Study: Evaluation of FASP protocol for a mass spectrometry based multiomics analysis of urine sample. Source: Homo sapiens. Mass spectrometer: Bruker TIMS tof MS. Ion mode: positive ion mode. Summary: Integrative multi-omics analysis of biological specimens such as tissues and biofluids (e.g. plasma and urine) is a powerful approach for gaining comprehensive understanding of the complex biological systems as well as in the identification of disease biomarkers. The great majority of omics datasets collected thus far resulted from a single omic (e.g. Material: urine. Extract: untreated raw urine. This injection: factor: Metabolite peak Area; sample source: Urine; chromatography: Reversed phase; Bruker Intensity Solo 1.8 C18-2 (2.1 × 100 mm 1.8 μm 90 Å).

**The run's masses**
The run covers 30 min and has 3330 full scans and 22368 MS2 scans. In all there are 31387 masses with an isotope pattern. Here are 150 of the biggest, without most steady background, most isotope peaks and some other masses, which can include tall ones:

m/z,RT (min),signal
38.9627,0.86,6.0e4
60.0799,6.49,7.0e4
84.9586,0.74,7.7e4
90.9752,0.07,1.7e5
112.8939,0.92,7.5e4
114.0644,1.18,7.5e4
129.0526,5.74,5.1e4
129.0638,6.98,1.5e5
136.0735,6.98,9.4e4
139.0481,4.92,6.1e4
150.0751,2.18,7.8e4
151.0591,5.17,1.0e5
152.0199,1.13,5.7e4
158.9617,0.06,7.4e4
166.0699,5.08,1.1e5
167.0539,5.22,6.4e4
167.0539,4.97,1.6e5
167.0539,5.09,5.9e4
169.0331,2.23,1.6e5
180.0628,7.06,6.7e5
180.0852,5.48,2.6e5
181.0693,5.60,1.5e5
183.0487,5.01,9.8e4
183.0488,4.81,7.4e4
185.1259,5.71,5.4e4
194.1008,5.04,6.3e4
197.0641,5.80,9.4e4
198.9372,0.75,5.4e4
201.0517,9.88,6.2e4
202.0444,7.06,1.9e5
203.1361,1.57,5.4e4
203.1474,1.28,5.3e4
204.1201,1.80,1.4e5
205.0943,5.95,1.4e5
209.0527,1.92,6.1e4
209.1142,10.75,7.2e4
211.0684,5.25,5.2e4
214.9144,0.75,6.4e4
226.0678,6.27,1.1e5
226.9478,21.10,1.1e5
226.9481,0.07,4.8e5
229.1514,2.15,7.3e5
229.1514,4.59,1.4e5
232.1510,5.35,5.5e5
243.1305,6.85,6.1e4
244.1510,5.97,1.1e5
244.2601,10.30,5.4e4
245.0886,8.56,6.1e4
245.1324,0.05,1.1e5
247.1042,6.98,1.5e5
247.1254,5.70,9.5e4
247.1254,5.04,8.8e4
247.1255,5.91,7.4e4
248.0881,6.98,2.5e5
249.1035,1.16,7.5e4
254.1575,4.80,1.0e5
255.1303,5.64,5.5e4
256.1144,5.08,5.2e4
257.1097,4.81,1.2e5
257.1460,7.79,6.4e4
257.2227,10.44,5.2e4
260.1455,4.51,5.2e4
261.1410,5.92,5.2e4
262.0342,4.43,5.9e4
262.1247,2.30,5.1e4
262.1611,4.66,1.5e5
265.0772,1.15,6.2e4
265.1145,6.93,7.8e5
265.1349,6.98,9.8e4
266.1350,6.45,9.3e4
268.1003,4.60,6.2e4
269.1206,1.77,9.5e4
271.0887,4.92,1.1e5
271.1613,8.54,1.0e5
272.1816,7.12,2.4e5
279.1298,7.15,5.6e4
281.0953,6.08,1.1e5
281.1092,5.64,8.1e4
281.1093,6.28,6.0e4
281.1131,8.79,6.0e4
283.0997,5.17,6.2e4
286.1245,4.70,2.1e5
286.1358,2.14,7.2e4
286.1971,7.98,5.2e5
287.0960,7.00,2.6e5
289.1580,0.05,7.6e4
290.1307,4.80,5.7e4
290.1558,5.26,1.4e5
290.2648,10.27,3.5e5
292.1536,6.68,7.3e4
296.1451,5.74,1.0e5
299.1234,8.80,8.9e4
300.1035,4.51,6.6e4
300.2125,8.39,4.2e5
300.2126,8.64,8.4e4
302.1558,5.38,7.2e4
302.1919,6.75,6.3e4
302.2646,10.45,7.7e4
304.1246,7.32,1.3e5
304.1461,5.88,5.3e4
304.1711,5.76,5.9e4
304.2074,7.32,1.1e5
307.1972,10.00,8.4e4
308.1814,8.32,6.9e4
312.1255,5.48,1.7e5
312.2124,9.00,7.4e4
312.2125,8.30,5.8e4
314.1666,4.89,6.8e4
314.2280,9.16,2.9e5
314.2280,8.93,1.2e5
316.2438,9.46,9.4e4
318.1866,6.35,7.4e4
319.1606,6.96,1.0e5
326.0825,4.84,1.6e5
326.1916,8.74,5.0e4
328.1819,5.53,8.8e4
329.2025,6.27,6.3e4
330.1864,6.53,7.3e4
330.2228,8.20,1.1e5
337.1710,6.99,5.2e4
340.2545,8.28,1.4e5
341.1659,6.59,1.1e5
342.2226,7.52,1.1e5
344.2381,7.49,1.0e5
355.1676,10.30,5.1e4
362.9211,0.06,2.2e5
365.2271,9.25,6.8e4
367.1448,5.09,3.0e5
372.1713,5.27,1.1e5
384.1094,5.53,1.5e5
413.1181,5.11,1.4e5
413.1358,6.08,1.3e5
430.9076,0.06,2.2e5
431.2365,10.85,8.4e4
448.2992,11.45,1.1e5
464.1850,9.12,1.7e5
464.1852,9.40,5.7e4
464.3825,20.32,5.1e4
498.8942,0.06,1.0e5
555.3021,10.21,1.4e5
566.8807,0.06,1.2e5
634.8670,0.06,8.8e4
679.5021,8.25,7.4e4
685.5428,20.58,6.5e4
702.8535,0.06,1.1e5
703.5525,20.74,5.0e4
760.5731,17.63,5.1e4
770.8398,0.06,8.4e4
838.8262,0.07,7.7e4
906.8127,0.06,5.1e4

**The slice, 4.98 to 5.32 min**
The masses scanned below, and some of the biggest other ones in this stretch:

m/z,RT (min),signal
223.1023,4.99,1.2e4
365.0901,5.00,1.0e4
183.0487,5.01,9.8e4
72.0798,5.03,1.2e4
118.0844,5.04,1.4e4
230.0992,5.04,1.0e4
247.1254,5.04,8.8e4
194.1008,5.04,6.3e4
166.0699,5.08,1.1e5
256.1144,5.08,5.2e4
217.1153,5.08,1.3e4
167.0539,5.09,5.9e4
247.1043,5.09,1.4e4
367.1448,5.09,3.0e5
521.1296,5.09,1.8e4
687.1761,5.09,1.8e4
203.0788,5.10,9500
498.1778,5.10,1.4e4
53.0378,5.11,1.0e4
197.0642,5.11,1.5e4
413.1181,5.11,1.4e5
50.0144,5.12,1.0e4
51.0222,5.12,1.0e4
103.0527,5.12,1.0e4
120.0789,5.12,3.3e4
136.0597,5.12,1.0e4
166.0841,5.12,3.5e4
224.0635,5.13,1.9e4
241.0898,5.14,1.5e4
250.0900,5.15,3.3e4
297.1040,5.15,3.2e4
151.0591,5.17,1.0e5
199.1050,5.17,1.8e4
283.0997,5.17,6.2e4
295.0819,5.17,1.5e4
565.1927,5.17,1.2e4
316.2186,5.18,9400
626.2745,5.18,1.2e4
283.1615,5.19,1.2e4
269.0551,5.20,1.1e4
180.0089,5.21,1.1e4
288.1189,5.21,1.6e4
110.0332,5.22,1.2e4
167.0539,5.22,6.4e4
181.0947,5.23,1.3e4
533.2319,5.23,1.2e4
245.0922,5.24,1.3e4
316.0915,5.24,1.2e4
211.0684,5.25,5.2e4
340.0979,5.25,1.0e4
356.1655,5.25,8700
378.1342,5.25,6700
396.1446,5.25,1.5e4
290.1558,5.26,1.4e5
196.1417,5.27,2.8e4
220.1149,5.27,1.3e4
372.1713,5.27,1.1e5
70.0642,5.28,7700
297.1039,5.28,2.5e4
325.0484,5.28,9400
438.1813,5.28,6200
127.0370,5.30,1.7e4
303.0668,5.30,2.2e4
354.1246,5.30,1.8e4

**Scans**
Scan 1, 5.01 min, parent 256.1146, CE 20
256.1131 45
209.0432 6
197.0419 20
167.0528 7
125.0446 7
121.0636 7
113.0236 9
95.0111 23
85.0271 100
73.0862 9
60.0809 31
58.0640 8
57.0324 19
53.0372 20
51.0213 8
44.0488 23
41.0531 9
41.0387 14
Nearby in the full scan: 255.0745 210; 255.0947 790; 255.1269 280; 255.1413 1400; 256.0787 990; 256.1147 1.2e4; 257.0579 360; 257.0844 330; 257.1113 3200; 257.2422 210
The ion is C12H18NO5+. A better scan would help confirm this. Estimated probability 0.93.
Assigned peaks:
  41.0387 C3H5+
  44.0488 C2H6N+
  51.0213 C4H3+
  53.0372 C4H5+
  57.0324 C3H5O+
  58.0640 C3H8N+
  60.0809 C3H10N+
  85.0271 C4H5O2+
  95.0111 C5H3O2+
  113.0236 C5H5O3+
  121.0636 C8H9O+
  125.0446 C3H9O5+
  197.0419 C9H9O5+ (loss of C3H9N)
Chance of each structure for C12H17NO5 [M+H]+:
  2-furoylcarnitine, C[N+](C)(C)CC(CC(=O)[O-])OC(=O)c1ccco1 0.42
  not listed 0.58

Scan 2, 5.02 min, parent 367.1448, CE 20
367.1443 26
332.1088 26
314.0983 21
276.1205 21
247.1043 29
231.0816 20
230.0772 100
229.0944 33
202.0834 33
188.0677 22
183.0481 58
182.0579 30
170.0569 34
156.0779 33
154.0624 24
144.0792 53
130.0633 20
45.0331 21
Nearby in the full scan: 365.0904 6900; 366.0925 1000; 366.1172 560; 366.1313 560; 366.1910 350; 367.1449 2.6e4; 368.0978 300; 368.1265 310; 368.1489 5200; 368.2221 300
C17H23N2O7+; most likely C17H22N2O7 as [M+H]+. No structure assigned. Estimated probability 0.95.
Assigned peaks:
  45.0331 C2H5O+
  130.0633 C9H8N+
  144.0792 C10H10N+
  182.0579 C12H8NO+
  183.0481 C5H11O7+
  202.0834 C12H12NO2+
  229.0944 C13H13N2O2+
  276.1205 C15H18NO4+ (loss of C2H5NO3)
  314.0983 C17H16NO5+ (loss of 2 H2O + NH3)
  332.1088 C17H18NO6+ (loss of H2O + NH3)
  367.1443 C17H23N2O7+ (precursor)
Chance of each structure for C17H22N2O7 [M+H]+:
  Tryptophan 2-C-mannoside, NC(Cc1c(C2OC(CO)C(O)C(O)C2O)[nH]c2ccccc12)C(=O)O 0.20
  1-beta-D-Glucopyranosyl-L-tryptophan, NC(Cc1cn(C2OC(CO)C(O)C(O)C2O)c2ccccc12)C(=O)O 0.14
  O=C(O)C1Cc2c([nH]c3ccccc23)C(C(O)C(O)C(O)C(O)CO)N1 0.07
  not listed 0.59

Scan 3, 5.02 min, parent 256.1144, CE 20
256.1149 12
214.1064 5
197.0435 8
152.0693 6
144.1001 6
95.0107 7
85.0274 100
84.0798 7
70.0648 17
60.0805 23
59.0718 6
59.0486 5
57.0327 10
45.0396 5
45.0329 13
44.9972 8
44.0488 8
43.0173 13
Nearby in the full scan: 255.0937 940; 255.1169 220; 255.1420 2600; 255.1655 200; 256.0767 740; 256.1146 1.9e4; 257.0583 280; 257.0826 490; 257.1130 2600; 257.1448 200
The ion is C12H18NO5+. A better scan would help confirm this. Estimated probability 0.94.
Assigned peaks:
  43.0173 C2H3O+
  44.0488 C2H6N+
  44.9972 CHO2+
  45.0329 C2H5O+
  57.0327 C3H5O+
  59.0486 C3H7O+
  60.0805 C3H10N+
  70.0648 C4H8N+
  84.0798 C5H10N+
  85.0274 C4H5O2+
  95.0107 C5H3O2+
  144.1001 C7H14NO2+
  152.0693 C8H10NO2+
  197.0435 C9H9O5+ (loss of C3H9N)
  214.1064 C10H16NO4+ (loss of C2H2O)
  256.1149 C12H18NO5+ (precursor)
Chance of each structure for C12H17NO5 [M+H]+:
  2-furoylcarnitine, C[N+](C)(C)CC(CC(=O)[O-])OC(=O)c1ccco1 0.42
  not listed 0.58

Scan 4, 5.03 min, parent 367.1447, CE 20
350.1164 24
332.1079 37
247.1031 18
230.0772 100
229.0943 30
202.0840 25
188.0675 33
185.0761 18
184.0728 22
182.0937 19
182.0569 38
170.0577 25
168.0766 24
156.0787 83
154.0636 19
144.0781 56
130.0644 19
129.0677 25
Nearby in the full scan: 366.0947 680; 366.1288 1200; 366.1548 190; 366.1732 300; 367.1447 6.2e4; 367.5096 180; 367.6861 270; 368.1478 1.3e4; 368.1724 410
[M+H]+ of C17H22N2O7; a weak lead is Tryptophan 2-C-mannoside, NC(Cc1c(C2OC(CO)C(O)C(O)C2O)[nH]c2ccccc12)C(=O)O or something close to it. Estimated probability 0.63.
Assigned peaks:
  129.0677 C10H9+
  130.0644 C9H8N+
  154.0636 C11H8N+
  156.0787 C11H10N+
  170.0577 C11H8NO+
  182.0937 C13H12N+
  185.0761 C4H13N2O6+
  202.0840 C12H12NO2+
  229.0943 C13H13N2O2+
  332.1079 C17H18NO6+ (loss of H2O + NH3)
Chance of each structure for C17H22N2O7 [M+H]+:
  Tryptophan 2-C-mannoside, NC(Cc1c(C2OC(CO)C(O)C(O)C2O)[nH]c2ccccc12)C(=O)O 0.44
  O=C(O)C1Cc2c([nH]c3ccccc23)C(C(O)C(O)C(O)C(O)CO)N1 0.08
  1-beta-D-Glucopyranosyl-L-tryptophan, NC(Cc1cn(C2OC(CO)C(O)C(O)C2O)c2ccccc12)C(=O)O 0.08
  not listed 0.40

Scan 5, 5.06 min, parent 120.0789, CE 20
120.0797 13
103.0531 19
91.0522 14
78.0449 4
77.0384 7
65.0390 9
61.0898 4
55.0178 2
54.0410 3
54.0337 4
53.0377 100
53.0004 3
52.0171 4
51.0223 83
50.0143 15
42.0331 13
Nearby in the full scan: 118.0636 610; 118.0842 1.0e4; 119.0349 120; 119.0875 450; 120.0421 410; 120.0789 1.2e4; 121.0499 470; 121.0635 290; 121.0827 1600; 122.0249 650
The ion is C8H10N+. Estimated probability 1.00.
Assigned peaks:
  42.0331 C2H4N+ (loss of C6H6)
  51.0223 C4H3+ (loss of C4H7N)
  53.0377 C4H5+ (loss of C4H5N)
  65.0390 C5H5+ (loss of C3H5N)
  77.0384 C6H5+ (loss of C2H5N)
  91.0522 C7H7+ (loss of CH3N)
  103.0531 C8H7+ (loss of NH3)
  120.0797 C8H10N+ (precursor)

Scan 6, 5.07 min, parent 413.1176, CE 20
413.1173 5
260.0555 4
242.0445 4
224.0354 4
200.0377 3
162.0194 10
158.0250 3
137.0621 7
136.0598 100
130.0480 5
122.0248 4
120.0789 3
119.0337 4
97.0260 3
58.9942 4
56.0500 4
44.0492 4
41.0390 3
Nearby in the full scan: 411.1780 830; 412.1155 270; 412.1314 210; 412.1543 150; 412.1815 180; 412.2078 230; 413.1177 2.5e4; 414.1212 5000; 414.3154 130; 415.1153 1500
C15H21N6O6S+; most likely C15H20N6O6S as [M+H]+. No structure assigned. Estimated probability 0.94. Likely class: 5'-deoxyribonucleosides.
Assigned peaks:
  44.0492 C2H6N+
  58.9942 C2H3S+
  413.1173 C15H21N6O6S+ (precursor)
Chance of each structure for C15H20N6O6S [M+H]+:
  CC(=O)NC(CSCC1OC(n2cnc3c(N)ncnc32)C(O)C1O)C(=O)O (in silico) 0.22
  not listed 0.78

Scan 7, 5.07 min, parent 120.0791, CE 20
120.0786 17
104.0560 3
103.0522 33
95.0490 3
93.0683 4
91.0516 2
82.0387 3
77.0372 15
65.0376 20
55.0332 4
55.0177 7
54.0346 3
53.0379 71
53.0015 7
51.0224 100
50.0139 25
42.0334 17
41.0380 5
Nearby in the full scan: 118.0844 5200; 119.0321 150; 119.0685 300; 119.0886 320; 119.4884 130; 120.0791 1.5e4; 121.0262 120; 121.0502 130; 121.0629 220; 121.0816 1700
The ion is C8H10N+. Estimated probability 1.00.
Assigned peaks:
  41.0380 C3H5+ (loss of C5H5N)
  42.0334 C2H4N+ (loss of C6H6)
  51.0224 C4H3+ (loss of C4H7N)
  53.0379 C4H5+ (loss of C4H5N)
  65.0376 C5H5+ (loss of C3H5N)
  77.0372 C6H5+ (loss of C2H5N)
  103.0522 C8H7+ (loss of NH3)
  120.0786 C8H10N+ (precursor)

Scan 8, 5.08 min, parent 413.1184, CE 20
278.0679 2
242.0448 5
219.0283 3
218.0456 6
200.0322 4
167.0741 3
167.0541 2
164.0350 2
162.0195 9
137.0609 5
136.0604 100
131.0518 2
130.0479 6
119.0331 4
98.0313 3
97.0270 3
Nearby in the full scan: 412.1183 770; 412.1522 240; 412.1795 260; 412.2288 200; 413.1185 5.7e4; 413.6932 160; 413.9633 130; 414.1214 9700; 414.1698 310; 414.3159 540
C15H21N6O6S+; most likely C15H20N6O6S as [M+H]+. No structure assigned. Estimated probability 0.95. Likely class: 5'-deoxyribonucleosides.
Chance of each structure for C15H20N6O6S [M+H]+:
  CC(=O)NC(CSCC1OC(n2cnc3c(N)ncnc32)C(O)C1O)C(=O)O (in silico) 0.22
  not listed 0.78

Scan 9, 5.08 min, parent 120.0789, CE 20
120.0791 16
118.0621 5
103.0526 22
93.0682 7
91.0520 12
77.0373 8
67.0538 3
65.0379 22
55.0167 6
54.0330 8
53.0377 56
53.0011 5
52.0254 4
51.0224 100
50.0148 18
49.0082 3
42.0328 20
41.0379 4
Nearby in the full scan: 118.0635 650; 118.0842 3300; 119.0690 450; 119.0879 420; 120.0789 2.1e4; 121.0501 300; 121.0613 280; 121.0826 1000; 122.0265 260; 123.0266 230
The ion is C8H10N+. Estimated probability 1.00.
Assigned peaks:
  42.0328 C2H4N+ (loss of C6H6)
  51.0224 C4H3+ (loss of C4H7N)
  53.0377 C4H5+ (loss of C4H5N)
  54.0330 C3H4N+ (loss of C5H6)
  65.0379 C5H5+ (loss of C3H5N)
  77.0373 C6H5+ (loss of C2H5N)
  91.0520 C7H7+ (loss of CH3N)
  93.0682 C7H9+ (loss of HCN)
  103.0526 C8H7+ (loss of NH3)
  120.0791 C8H10N+ (precursor)

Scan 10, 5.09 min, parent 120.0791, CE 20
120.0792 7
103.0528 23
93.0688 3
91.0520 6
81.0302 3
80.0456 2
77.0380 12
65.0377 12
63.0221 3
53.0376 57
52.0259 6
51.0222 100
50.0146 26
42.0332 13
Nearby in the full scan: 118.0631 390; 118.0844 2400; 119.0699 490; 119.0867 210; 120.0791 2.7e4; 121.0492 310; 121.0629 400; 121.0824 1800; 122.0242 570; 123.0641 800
The ion is C8H10N+. Estimated probability 1.00.
Assigned peaks:
  42.0332 C2H4N+ (loss of C6H6)
  51.0222 C4H3+ (loss of C4H7N)
  53.0376 C4H5+ (loss of C4H5N)
  65.0377 C5H5+ (loss of C3H5N)
  77.0380 C6H5+ (loss of C2H5N)
  91.0520 C7H7+ (loss of CH3N)
  103.0528 C8H7+ (loss of NH3)
  120.0792 C8H10N+ (precursor)

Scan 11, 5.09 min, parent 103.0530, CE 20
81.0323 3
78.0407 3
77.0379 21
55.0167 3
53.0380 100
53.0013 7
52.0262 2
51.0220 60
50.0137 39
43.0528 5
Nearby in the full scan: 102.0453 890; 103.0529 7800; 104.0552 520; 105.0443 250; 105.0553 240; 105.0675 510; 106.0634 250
Elutes with scan 5, which has this ion among its fragments, so it may be a piece formed before the scan. Going by this scan only: Ion formula probably C8H7+. Estimated probability 0.68.
Assigned peaks:
  51.0220 C4H3+ (loss of C4H4)
  53.0380 C4H5+ (loss of C4H2)
  77.0379 C6H5+ (loss of C2H2)

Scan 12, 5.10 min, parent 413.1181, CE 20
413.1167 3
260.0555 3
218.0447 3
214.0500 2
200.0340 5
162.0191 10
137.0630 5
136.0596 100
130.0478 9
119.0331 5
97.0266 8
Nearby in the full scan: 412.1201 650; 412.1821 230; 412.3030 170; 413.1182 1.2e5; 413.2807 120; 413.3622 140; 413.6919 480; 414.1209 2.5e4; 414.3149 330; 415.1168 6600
C15H21N6O6S+; most likely C15H20N6O6S as [M+H]+. No structure assigned. Estimated probability 0.97. Likely class: 5'-deoxyribonucleosides.
Chance of each structure for C15H20N6O6S [M+H]+:
  CC(=O)NC(CSCC1OC(n2cnc3c(N)ncnc32)C(O)C1O)C(=O)O (in silico) 0.22
  not listed 0.78

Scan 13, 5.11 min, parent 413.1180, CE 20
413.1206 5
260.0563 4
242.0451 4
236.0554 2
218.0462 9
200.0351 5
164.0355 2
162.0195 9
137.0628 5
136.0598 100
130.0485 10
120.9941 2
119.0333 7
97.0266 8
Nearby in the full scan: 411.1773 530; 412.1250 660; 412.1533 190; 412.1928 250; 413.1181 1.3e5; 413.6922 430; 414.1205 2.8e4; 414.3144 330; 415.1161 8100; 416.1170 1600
C15H21N6O6S+; most likely C15H20N6O6S as [M+H]+. No structure assigned. Estimated probability 0.98. Likely class: 5'-deoxyribonucleosides.
Assigned peaks:
  130.0485 C5H8NO3+
  413.1206 C15H21N6O6S+ (precursor)
Chance of each structure for C15H20N6O6S [M+H]+:
  CC(=O)NC(CSCC1OC(n2cnc3c(N)ncnc32)C(O)C1O)C(=O)O (in silico) 0.22
  not listed 0.78

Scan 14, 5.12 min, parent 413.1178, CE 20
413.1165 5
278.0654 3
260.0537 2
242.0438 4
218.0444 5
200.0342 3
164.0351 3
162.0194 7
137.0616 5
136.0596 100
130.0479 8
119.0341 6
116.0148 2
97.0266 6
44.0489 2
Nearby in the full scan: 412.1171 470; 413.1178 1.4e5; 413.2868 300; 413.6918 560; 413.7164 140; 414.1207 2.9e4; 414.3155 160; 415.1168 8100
C15H21N6O6S+; most likely C15H20N6O6S as [M+H]+. No structure assigned. Estimated probability 0.97. Likely class: 5'-deoxyribonucleosides.
Chance of each structure for C15H20N6O6S [M+H]+:
  CC(=O)NC(CSCC1OC(n2cnc3c(N)ncnc32)C(O)C1O)C(=O)O (in silico) 0.22
  not listed 0.78

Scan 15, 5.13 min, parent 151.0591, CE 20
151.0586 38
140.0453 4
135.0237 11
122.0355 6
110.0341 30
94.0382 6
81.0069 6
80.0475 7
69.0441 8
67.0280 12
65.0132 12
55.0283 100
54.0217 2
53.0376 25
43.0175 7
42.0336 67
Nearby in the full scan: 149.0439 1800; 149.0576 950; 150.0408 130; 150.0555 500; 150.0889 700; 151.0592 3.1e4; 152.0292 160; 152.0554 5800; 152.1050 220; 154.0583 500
The ion is C6H7N4O+. Estimated probability 1.00. Likely class: Imidazopyrimidines.
Assigned peaks:
  42.0336 C2H4N+
  43.0175 C2H3O+
  53.0376 C4H5+ (loss of C2H2N4O)
  55.0283 C2H3N2+ (loss of C4H4N2O)
  65.0132 C3HN2+ (loss of C3H6N2O)
  67.0280 C3H3N2+ (loss of C3H4N2O)
  69.0441 C3H5N2+ (loss of C3H2N2O)
  80.0475 C5H6N+ (loss of CHN3O)
  81.0069 C3HN2O+ (loss of C3H6N2)
  94.0382 C4H4N3+ (loss of C2H3NO)
  110.0341 C4H4N3O+ (loss of C2H3N)
  122.0355 C5H4N3O+ (loss of CH3N)

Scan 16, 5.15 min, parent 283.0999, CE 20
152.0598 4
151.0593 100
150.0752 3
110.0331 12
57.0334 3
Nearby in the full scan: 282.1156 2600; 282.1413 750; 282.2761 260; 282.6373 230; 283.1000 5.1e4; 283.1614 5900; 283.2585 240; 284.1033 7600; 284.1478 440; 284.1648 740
C11H15N4O5+; most likely C11H14N4O5 as [M+H]+. No structure assigned. Estimated probability 0.98. Likely class: Purine nucleosides.
Assigned peaks:
  110.0331 C4H4N3O+
Chance of each structure for C11H14N4O5 [M+H]+:
  1-Methylinosine, Cn1cnc2c(ncn2C2OC(CO)C(O)C2O)c1=O 0.14
  6-O-methylinosine, COc1ncnc2c1ncn2C1OC(CO)C(O)C1O 0.09
  not listed 0.77

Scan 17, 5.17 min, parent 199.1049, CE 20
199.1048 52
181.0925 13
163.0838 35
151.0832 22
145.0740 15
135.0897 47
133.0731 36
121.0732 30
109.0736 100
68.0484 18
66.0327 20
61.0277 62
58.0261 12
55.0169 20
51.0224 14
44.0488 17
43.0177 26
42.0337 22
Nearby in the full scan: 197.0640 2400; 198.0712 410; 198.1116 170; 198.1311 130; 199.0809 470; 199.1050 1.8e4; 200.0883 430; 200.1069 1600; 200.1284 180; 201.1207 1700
C9H15N2O3+; most likely C9H14N2O3 as [M+H]+. No structure assigned. Estimated probability 0.90. Likely class: Diazines.
Assigned peaks:
  42.0337 C2H4N+
  43.0177 C2H3O+
  44.0488 C2H6N+
  51.0224 C4H3+
  55.0169 C3H3O+
  61.0277 C2H5O2+
  66.0327 C4H4N+
  68.0484 C4H6N+
  109.0736 C6H9N2+ (loss of C3H6O3)
  135.0897 C8H11N2+ (loss of CH2O2 + H2O)
  145.0740 C9H9N2+ (loss of 3 H2O)
  199.1048 C9H15N2O3+ (precursor)
Chance of each structure for C9H14N2O3 [M+H]+:
  2-Methyl-3-(2',3',4'-trihydroxybutyl)pyrazine, Cc1nccnc1CC(O)C(O)CO 0.28
  4-(6-methylpyrazin-2-yl)butane-1,2,3-triol, Cc1cncc(CC(O)C(O)CO)n1 0.14
  not listed 0.58

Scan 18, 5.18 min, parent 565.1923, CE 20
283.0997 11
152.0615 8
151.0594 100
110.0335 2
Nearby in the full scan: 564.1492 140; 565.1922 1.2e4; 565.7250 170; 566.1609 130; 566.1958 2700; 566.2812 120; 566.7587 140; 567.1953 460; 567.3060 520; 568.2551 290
Appears at about the same time as scan 16, and together they fit one molecule, C11H14N4O5, as [M+H]+ there and [2M+H]+ here. The ion is then C22H29N8O10+.

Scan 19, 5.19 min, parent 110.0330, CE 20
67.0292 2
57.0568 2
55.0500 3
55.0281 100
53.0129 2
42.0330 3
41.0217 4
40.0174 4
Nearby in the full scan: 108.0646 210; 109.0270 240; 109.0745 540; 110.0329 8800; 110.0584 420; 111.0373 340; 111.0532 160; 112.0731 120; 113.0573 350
The ion is C4H4N3O+. Possibly formed in the source. Estimated probability 0.91.
Assigned peaks:
  40.0174 C2H2N+ (loss of C2H2N2O)
  55.0281 C2H3N2+ (loss of C2HNO)

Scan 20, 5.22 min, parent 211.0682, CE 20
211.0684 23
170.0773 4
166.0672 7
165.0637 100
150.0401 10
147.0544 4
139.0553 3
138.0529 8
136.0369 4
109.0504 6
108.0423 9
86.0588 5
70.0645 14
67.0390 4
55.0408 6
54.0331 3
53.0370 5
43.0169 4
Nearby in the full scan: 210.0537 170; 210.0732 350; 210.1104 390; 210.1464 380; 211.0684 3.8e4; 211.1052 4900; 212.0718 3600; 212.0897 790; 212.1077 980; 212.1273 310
C9H11N2O4+; most likely C9H10N2O4 as [M+H]+. No structure assigned. Estimated probability 0.97. Likely class: Carboxylic acids and derivatives.
Assigned peaks:
  53.0370 C4H5+
  70.0645 C4H8N+
  86.0588 C4H8NO+
  108.0423 C6H6NO+
  138.0529 C7H8NO2+ (loss of C2H3NO2)
  165.0637 C8H9N2O2+ (loss of CH2O2)
  211.0684 C9H11N2O4+ (precursor)

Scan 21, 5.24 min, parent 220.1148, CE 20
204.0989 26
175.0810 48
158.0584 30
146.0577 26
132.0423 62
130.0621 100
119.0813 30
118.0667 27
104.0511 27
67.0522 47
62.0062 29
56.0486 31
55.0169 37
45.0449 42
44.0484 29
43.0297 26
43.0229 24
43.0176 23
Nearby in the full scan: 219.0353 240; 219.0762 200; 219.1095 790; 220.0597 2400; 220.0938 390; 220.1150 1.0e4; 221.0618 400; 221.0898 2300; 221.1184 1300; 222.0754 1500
Ion formula probably C9H18NO5+. A better scan would help confirm this. Estimated probability 0.83.
Assigned peaks:
  43.0176 C2H3O+
  44.0484 C2H6N+
  55.0169 C3H3O+
  56.0486 C3H6N+
  67.0522 C5H7+
  132.0423 C8H6NO+
Chance of each structure for C9H17NO5 [M+H]+:
  pantothenic acid, CC(C)(CO)C(O)C(=O)NCCC(=O)O 0.17
  Hyacinthacine c4, CC1C(O)C(O)C2C(O)C(O)C(CO)N12 0.08
  not listed 0.75

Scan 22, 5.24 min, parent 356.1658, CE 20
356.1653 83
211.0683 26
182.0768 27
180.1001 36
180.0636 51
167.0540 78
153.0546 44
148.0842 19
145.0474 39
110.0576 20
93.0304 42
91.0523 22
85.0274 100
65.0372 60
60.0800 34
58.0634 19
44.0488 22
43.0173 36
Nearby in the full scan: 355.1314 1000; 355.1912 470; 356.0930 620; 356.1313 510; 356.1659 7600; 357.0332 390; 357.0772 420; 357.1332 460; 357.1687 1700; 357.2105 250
Ion formula probably C17H26NO7+. A better scan would help confirm this. Estimated probability 0.74.
Assigned peaks:
  43.0173 C2H3O+
  44.0488 C2H6N+
  58.0634 C3H8N+
  60.0800 C3H10N+
  65.0372 C5H5+
  85.0274 C4H5O2+
  91.0523 C7H7+
  110.0576 C6H8NO+
  145.0474 C6H9O4+
  153.0546 C8H9O3+
  167.0540 C5H11O6+
  180.0636 C9H10NO3+
  180.1001 C10H14NO2+
  356.1653 C17H26NO7+ (precursor)

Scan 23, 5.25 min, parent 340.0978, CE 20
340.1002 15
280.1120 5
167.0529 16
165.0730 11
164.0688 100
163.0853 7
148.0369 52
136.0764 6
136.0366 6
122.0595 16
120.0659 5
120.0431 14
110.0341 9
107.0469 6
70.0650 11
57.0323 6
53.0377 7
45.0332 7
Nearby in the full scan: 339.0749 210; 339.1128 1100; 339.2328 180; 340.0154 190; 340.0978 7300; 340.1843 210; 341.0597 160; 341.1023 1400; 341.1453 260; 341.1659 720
C15H18NO8+; most likely C15H17NO8 as [M+H]+. No structure assigned. A better scan would help confirm this. Estimated probability 0.79.
Assigned peaks:
  45.0332 C2H5O+
  53.0377 C4H5+
  57.0323 C3H5O+
  70.0650 C4H8N+
  107.0469 C7H7O+
  120.0431 C7H6NO+
  120.0659 C4H10NO3+
  122.0595 C7H8NO+
  136.0764 C8H10NO+
  148.0369 C8H6NO2+
  164.0688 C9H10NO2+
  167.0529 C5H11O6+
  340.1002 C15H18NO8+ (precursor)

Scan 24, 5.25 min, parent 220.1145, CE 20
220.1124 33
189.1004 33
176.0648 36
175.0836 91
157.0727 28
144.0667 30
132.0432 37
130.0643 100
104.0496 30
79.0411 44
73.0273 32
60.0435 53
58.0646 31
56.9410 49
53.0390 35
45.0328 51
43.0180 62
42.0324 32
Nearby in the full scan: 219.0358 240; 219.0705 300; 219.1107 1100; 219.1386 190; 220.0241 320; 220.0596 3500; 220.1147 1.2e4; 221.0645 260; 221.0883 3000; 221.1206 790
Ion formula probably C9H18NO5+. A better scan would help confirm this. Estimated probability 0.78.
Assigned peaks:
  42.0324 C2H4N+
  43.0180 C2H3O+
  45.0328 C2H5O+
  53.0390 C4H5+
  58.0646 C3H8N+
  60.0435 C2H6NO+
  73.0273 C3H5O2+
  104.0496 C7H6N+
  130.0643 C9H8N+
  132.0432 C8H6NO+
  144.0667 C6H10NO3+ (loss of C3H8O2)
Chance of each structure for C9H17NO5 [M+H]+:
  pantothenic acid, CC(C)(CO)C(O)C(=O)NCCC(=O)O 0.17
  Hyacinthacine c4, CC1C(O)C(O)C2C(O)C(O)C(CO)N12 0.08
  not listed 0.75

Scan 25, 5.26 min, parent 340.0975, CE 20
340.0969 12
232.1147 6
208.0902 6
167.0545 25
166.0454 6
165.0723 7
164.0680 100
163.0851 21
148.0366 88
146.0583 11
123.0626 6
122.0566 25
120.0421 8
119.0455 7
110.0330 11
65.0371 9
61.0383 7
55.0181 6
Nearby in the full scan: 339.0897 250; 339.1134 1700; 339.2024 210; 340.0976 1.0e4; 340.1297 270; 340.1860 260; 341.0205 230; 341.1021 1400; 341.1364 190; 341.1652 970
C15H18NO8+; most likely C15H17NO8 as [M+H]+. No structure assigned. A better scan would help confirm this. Estimated probability 0.79.
Assigned peaks:
  55.0181 C3H3O+
  65.0371 C5H5+
  120.0421 C7H6NO+
  146.0583 C9H8NO+
  164.0680 C9H10NO2+
  167.0545 C5H11O6+
  340.0969 C15H18NO8+ (precursor)

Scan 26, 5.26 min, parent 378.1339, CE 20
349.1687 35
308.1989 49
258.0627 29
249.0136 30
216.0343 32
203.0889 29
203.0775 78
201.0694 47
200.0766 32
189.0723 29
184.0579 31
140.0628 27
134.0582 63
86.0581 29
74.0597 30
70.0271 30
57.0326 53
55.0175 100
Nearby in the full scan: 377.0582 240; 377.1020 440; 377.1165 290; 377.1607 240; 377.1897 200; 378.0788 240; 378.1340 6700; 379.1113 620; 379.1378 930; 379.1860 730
Small ions: 86.0581 C4H8NO+, 74.0597 C3H8NO+, 70.0271 C3H4NO+, 57.0326 C3H5O+, 55.0175 C3H3O+.

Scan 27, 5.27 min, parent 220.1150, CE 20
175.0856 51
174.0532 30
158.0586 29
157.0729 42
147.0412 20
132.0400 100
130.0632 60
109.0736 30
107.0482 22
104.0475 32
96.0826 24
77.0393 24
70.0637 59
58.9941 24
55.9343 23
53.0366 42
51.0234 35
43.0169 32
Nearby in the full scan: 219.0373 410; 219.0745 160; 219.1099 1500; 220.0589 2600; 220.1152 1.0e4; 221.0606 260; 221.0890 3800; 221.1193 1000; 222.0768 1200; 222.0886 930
Ion formula probably C9H18NO5+. A better scan would help confirm this. Estimated probability 0.82.
Assigned peaks:
  43.0169 C2H3O+
  51.0234 C4H3+
  53.0366 C4H5+
  70.0637 C4H8N+
  77.0393 C6H5+
  104.0475 C7H6N+
  107.0482 C7H7O+
  130.0632 C9H8N+
Chance of each structure for C9H17NO5 [M+H]+:
  pantothenic acid, CC(C)(CO)C(O)C(=O)NCCC(=O)O 0.17
  Hyacinthacine c4, CC1C(O)C(O)C2C(O)C(O)C(CO)N12 0.08
  not listed 0.75

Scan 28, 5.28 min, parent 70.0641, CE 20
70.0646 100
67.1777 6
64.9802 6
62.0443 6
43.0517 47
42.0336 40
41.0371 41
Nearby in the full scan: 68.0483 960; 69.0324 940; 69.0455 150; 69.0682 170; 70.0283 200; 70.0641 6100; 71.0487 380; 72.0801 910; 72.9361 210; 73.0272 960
The ion is C4H8N+. Possibly formed in the source. Estimated probability 0.98.
Assigned peaks:
  41.0371 C3H5+ (loss of CH3N)
  42.0336 C2H4N+ (loss of C2H4)
  70.0646 C4H8N+ (precursor)

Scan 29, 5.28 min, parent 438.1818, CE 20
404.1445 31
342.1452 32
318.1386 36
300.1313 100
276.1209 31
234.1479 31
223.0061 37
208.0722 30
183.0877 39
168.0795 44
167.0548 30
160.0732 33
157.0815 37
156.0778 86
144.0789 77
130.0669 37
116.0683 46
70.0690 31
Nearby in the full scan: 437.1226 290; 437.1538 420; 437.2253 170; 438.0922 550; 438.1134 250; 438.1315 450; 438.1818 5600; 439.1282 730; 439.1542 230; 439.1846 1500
Small ions: 116.0683 C5H10NO2+.

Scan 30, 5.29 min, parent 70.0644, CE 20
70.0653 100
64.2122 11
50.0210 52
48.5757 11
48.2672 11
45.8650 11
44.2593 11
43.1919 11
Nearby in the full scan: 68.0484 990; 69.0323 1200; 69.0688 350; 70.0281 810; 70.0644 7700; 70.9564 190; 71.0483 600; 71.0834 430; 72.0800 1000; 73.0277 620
The ion is C4H8N+. A better scan would help confirm this. Much of the strong signal is not assigned to this ion.

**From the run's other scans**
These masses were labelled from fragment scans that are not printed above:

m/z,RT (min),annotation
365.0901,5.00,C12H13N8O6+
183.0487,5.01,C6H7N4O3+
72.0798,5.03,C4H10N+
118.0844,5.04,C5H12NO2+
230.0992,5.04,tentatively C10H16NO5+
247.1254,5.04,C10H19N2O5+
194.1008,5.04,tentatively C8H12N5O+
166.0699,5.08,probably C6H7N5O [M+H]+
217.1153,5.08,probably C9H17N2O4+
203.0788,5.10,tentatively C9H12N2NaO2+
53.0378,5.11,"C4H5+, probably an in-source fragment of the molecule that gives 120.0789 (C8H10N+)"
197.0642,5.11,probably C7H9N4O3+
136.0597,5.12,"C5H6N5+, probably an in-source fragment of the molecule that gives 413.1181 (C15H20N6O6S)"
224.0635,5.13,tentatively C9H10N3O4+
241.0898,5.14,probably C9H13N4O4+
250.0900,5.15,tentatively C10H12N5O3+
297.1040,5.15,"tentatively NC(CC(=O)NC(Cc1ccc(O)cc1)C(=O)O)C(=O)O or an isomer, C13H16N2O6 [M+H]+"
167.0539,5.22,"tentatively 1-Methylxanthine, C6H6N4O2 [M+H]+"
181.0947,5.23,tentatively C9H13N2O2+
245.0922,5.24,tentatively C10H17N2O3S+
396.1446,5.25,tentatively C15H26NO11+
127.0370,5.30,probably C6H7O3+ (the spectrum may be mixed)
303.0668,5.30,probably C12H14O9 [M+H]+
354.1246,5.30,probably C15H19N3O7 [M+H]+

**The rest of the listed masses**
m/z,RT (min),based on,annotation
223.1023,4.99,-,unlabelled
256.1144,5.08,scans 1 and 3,probably C12H18NO5+
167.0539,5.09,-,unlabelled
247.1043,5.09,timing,probably an in-source fragment of the molecule that gives 367.1448 (tentatively Tryptophan 2-C-mannoside or an isomer)
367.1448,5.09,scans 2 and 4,"tentatively Tryptophan 2-C-mannoside or an isomer, C17H22N2O7 [M+H]+"
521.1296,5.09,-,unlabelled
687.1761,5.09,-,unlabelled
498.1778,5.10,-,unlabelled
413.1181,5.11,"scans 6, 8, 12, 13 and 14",probably C15H20N6O6S [M+H]+
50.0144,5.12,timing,probably an in-source fragment of the molecule that gives 120.0789 (C8H10N+)
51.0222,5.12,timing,probably an in-source fragment of the molecule that gives 120.0789 (C8H10N+)
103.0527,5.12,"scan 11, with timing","C8H7+, probably an in-source fragment of the molecule that gives 120.0789 (C8H10N+)"
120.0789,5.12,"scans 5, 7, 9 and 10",C8H10N+
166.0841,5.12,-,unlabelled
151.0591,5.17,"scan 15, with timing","C6H7N4O+, probably an in-source fragment of the molecule that gives 283.0997 (C11H14N4O5)"
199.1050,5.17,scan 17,probably C9H14N2O3 [M+H]+
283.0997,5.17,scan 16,probably C11H14N4O5 [M+H]+
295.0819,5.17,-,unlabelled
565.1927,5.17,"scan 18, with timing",probably [2M+H]+ of the molecule that gives 283.0997 (C11H14N4O5)
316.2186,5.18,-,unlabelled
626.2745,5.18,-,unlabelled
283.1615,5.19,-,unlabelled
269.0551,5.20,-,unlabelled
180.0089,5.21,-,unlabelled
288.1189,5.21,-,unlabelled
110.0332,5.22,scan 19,probably C4H4N3O+
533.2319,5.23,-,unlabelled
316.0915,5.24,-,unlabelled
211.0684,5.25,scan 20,probably C9H10N2O4 [M+H]+
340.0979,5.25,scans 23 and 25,probably C15H17NO8 [M+H]+
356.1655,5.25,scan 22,tentatively C17H26NO7+
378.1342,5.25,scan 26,unlabelled
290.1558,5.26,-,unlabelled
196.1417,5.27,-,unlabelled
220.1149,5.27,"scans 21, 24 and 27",tentatively C9H18NO5+
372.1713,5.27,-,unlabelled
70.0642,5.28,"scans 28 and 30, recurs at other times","C4H8N+ (perhaps background, or a peak's tail)"
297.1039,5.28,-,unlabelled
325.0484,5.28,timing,probably [M+Na]+ of the molecule that gives 303.0668 (C12H14O9)
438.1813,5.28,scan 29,unlabelled

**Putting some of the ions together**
- At 5.09 min, 2 masses probably come from one molecule, tentatively Tryptophan 2-C-mannoside or an isomer (C17H22N2O7): 367.1448 [M+H]+ and 247.1043 fragment.
- At 5.11 min, 2 masses probably come from one molecule, C15H20N6O6S: 413.1181 [M+H]+ and 136.0597 fragment.
- At 5.17 min, 3 masses probably come from one molecule, C11H14N4O5: 283.0997 [M+H]+, 565.1927 [2M+H]+ and 151.0591 fragment.
- At 5.30 min, 2 masses probably come from one molecule, C12H14O9: 303.0668 [M+H]+ and 325.0484 [M+Na]+.